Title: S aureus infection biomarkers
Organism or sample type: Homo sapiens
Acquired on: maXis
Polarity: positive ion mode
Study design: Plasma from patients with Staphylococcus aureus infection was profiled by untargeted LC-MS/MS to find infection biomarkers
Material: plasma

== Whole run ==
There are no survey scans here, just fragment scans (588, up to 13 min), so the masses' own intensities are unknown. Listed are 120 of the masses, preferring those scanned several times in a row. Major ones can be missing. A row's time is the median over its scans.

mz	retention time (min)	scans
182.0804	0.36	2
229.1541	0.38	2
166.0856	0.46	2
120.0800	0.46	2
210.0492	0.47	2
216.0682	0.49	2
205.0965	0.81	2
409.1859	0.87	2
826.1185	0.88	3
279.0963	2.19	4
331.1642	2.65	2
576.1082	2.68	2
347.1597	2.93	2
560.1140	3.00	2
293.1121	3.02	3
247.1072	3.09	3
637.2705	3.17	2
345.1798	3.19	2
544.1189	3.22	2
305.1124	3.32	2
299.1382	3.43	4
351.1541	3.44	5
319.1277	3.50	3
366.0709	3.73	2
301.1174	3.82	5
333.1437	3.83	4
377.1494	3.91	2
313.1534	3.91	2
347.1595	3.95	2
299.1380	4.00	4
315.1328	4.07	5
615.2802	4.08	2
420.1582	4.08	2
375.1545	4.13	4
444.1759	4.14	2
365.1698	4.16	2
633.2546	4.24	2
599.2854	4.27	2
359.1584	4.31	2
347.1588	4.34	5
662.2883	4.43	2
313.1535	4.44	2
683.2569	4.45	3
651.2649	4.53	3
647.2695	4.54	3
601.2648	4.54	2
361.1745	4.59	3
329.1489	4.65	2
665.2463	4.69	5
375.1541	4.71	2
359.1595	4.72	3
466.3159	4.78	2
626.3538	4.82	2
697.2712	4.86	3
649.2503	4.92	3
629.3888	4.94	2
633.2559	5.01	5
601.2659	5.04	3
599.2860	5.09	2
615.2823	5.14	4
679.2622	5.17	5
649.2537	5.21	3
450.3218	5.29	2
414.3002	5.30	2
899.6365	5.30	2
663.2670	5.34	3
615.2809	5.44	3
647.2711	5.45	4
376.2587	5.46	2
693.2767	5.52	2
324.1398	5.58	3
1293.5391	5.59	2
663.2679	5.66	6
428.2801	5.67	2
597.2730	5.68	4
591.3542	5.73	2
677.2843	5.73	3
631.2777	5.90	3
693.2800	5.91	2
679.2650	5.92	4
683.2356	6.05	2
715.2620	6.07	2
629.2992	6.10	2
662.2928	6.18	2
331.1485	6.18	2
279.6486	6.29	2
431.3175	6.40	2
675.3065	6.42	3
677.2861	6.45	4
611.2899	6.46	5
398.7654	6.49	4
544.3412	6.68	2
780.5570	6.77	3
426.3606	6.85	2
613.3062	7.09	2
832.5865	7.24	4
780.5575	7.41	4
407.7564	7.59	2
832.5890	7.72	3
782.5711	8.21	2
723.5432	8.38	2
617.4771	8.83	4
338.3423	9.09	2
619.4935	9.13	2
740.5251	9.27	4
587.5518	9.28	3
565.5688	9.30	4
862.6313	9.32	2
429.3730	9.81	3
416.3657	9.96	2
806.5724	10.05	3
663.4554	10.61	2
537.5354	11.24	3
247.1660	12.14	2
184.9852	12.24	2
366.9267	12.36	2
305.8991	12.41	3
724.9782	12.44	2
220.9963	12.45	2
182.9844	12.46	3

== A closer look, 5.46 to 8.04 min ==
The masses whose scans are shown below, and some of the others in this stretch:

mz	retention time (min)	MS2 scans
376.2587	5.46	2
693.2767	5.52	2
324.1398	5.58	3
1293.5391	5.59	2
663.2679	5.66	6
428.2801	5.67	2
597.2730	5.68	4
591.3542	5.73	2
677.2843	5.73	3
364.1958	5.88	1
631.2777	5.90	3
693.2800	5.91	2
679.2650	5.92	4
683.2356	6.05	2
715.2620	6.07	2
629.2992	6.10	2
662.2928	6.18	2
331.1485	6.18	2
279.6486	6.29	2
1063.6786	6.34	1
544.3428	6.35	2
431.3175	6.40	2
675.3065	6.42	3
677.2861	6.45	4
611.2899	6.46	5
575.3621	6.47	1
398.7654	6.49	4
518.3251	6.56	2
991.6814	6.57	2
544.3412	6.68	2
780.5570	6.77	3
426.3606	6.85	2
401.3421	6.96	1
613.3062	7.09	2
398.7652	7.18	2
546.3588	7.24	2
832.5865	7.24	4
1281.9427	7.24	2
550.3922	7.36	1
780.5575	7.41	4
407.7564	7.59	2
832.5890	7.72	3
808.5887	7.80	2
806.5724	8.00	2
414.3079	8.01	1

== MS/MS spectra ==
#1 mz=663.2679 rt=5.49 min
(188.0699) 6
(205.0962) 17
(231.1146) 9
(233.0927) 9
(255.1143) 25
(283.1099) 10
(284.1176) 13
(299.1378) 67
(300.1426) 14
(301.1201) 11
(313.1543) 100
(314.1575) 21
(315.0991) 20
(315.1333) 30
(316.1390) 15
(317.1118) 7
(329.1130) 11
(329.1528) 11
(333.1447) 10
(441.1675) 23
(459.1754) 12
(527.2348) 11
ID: Unassigned.

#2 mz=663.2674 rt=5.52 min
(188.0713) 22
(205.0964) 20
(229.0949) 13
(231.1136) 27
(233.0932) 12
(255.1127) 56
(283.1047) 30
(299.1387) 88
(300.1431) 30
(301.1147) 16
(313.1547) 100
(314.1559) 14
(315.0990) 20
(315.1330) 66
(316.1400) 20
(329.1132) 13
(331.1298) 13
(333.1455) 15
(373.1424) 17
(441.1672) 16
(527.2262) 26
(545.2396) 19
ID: Unassigned.

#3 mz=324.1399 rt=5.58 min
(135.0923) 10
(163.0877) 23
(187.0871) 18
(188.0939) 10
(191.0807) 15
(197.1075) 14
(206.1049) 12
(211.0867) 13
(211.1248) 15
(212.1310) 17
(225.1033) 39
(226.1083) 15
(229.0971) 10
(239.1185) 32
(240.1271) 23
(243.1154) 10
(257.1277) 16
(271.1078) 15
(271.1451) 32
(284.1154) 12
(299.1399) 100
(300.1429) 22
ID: Reads as calcium adduct ion (CaC16H27NOCl+).

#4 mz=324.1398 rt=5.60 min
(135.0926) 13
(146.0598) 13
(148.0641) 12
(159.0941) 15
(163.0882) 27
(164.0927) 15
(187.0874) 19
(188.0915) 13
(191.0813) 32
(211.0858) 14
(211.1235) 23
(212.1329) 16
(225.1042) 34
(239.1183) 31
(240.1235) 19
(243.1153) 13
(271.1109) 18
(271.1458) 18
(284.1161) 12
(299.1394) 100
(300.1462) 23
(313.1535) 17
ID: Reads as calcium adduct ion (CaC16H27NOCl+).

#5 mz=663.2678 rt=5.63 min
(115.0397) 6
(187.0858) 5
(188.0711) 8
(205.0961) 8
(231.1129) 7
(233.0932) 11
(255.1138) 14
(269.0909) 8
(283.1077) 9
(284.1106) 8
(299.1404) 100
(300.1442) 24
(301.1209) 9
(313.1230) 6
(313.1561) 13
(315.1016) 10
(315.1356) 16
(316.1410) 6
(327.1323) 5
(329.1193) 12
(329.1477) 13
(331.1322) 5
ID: Not annotated.

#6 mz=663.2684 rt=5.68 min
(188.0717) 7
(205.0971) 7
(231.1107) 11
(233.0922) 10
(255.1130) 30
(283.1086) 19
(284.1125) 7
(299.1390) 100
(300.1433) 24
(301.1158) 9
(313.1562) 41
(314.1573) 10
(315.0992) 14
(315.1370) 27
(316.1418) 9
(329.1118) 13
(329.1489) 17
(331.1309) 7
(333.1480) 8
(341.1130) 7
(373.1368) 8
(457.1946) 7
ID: No annotation.

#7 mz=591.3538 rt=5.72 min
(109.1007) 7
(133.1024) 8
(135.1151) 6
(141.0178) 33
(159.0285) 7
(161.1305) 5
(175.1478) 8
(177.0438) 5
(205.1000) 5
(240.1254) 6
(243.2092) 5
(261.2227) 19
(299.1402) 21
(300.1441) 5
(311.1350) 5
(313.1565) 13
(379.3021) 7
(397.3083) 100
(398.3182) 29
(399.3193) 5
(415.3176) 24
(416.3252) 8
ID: Neutral losses: C6H8O6 to 415.3176. Best ion formula, uncertain: C33H51O9+.

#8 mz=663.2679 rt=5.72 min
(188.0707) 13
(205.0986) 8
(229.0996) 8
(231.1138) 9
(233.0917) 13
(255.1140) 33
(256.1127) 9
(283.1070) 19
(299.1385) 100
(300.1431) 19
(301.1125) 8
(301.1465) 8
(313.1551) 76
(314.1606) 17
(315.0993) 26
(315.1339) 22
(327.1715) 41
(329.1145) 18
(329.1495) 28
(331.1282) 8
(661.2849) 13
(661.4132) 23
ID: Unassigned.

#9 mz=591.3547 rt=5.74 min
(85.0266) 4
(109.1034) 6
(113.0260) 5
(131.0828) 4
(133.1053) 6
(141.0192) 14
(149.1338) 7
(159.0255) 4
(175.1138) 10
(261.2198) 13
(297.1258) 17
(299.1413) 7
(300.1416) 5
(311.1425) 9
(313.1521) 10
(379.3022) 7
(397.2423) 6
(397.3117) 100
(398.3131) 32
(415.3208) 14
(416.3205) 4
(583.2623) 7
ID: Neutral losses: C6H8O6 to 415.3208. Peaks explained: 397.3117 C27H41O2+, 297.1258 C22H17O+. Best ion formula, uncertain: C33H51O9+.

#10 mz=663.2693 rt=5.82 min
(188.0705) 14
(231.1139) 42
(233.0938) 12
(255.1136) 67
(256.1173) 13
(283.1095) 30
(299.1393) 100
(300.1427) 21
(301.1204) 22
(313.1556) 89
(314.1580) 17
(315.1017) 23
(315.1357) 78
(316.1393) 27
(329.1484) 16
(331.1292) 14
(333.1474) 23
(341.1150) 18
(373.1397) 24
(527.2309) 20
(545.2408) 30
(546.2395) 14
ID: Unassigned.

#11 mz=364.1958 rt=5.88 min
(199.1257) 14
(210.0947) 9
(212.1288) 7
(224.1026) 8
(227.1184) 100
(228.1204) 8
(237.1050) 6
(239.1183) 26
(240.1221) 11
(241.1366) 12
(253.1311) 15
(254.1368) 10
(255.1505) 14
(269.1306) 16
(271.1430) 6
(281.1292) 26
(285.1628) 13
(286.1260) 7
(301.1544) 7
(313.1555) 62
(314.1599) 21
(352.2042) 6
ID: Likely metal adduct ion.

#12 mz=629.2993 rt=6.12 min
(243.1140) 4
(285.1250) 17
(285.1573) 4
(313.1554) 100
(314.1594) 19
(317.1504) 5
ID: Best ion formula, uncertain: C35H41N4O7+. Class: Tetrapyrroles and derivatives.

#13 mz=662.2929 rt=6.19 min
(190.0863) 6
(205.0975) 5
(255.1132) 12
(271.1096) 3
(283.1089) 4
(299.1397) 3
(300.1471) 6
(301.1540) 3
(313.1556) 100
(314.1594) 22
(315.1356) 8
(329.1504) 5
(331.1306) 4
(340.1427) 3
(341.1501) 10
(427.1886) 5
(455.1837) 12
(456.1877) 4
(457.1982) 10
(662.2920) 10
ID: Tentative formulas, best first: C35H45NNaO10+ 0.08.

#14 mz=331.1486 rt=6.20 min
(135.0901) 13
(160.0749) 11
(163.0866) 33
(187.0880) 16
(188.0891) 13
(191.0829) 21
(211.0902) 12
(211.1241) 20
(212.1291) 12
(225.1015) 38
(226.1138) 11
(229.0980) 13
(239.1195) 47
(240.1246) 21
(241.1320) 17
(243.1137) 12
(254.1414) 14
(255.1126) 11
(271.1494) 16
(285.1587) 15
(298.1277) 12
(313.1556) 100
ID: Reads as calcium adduct ion (CaC14H29NO3S+).

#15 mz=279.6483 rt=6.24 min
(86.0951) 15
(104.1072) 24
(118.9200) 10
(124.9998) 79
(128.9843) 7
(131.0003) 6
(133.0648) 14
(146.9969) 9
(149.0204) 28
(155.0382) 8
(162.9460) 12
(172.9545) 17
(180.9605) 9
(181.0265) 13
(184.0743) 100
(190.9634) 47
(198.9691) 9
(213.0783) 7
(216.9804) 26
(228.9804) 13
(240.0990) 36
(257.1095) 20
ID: No annotation.

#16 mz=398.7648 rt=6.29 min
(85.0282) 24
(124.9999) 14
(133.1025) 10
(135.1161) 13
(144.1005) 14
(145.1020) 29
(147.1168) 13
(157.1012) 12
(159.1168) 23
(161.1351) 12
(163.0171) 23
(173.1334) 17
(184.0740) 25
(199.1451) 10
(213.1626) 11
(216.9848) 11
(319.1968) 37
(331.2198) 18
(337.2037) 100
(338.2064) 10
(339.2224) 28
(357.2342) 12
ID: No annotation.

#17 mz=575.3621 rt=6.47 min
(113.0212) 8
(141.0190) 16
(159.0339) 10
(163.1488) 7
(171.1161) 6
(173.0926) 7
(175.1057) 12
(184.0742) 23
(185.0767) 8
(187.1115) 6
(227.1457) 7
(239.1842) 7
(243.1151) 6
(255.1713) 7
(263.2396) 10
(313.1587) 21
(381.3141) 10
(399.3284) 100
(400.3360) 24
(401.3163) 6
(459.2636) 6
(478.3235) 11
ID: Neutral losses: C6H8O6 to 399.3284. Fragments with one fitting formula: 163.1488 C12H19+.

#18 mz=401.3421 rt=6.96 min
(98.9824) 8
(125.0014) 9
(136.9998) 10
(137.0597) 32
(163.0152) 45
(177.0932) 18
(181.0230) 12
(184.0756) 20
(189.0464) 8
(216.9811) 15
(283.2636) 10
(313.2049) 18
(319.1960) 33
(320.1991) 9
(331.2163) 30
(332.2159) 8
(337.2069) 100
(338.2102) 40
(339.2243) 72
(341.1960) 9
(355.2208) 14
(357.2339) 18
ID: Best ion formula, uncertain: C27H45O2+. This scan alone may not settle the call. Much of the strong signal is not assigned to this ion.

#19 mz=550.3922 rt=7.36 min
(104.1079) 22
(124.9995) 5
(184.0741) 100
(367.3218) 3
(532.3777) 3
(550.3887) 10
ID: [M+H]+ of LPC 20:1, C28H56NO7P. This scan alone may not settle the call.

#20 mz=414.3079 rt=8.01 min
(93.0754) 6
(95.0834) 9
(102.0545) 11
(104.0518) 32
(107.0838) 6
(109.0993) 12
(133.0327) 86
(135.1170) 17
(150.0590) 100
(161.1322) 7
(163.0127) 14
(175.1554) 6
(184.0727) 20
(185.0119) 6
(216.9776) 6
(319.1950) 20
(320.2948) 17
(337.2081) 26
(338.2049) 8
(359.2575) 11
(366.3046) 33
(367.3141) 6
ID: Neutral losses: CH4S to 366.3046. Peaks explained: 150.0590 C5H12NO2S+, 133.0327 C5H9O2S+. Likely the lipid FA 18:1 amide of methionine (C23H43NO3S, [M+H]+).

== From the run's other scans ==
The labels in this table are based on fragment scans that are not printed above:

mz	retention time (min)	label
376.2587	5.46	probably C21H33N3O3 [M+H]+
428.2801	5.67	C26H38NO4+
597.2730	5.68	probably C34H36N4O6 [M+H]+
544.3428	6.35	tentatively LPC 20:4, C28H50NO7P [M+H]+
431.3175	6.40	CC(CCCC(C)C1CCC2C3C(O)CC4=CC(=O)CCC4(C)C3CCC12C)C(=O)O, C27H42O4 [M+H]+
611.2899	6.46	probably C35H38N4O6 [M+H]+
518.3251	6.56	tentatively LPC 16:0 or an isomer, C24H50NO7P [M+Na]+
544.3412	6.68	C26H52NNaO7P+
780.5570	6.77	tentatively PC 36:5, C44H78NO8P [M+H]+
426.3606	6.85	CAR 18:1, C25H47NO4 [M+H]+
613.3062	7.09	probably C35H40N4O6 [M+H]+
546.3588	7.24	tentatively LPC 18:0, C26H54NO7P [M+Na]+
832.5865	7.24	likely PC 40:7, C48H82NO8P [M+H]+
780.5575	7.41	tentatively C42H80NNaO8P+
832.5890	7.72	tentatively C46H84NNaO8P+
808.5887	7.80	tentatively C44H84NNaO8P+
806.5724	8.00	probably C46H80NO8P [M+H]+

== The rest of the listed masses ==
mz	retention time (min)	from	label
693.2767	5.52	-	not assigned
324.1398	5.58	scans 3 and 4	probably a calcium adduct ion
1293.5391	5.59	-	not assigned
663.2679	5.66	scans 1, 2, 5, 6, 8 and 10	not assigned
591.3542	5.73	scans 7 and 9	tentatively C33H51O9+
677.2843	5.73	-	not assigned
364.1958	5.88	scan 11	probably a metal adduct ion
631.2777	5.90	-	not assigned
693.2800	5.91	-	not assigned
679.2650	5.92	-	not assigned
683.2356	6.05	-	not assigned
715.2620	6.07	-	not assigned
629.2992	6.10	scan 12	tentatively C35H41N4O7+
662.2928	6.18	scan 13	not assigned
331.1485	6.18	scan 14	probably a calcium adduct ion
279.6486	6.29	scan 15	not assigned
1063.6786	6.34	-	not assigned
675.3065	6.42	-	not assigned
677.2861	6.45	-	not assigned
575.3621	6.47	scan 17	not assigned
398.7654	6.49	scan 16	not assigned
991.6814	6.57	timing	probably [2M+H]+ of the molecule that gives 518.3251 (tentatively LPC 16:0 or an isomer)
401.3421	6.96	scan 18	tentatively C27H45O2+ (the spectrum may be mixed)
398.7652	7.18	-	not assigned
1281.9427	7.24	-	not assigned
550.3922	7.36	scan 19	likely LPC 20:1, C28H56NO7P [M+H]+
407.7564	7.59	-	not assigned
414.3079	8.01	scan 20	likely FA 18:1 amide of methionine, C23H43NO3S [M+H]+

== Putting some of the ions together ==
- At 6.56 min, 2 masses probably come from one molecule, tentatively LPC 16:0 or an isomer (C24H50NO7P): 518.3251 [M+Na]+ and 991.6814 [2M+H]+.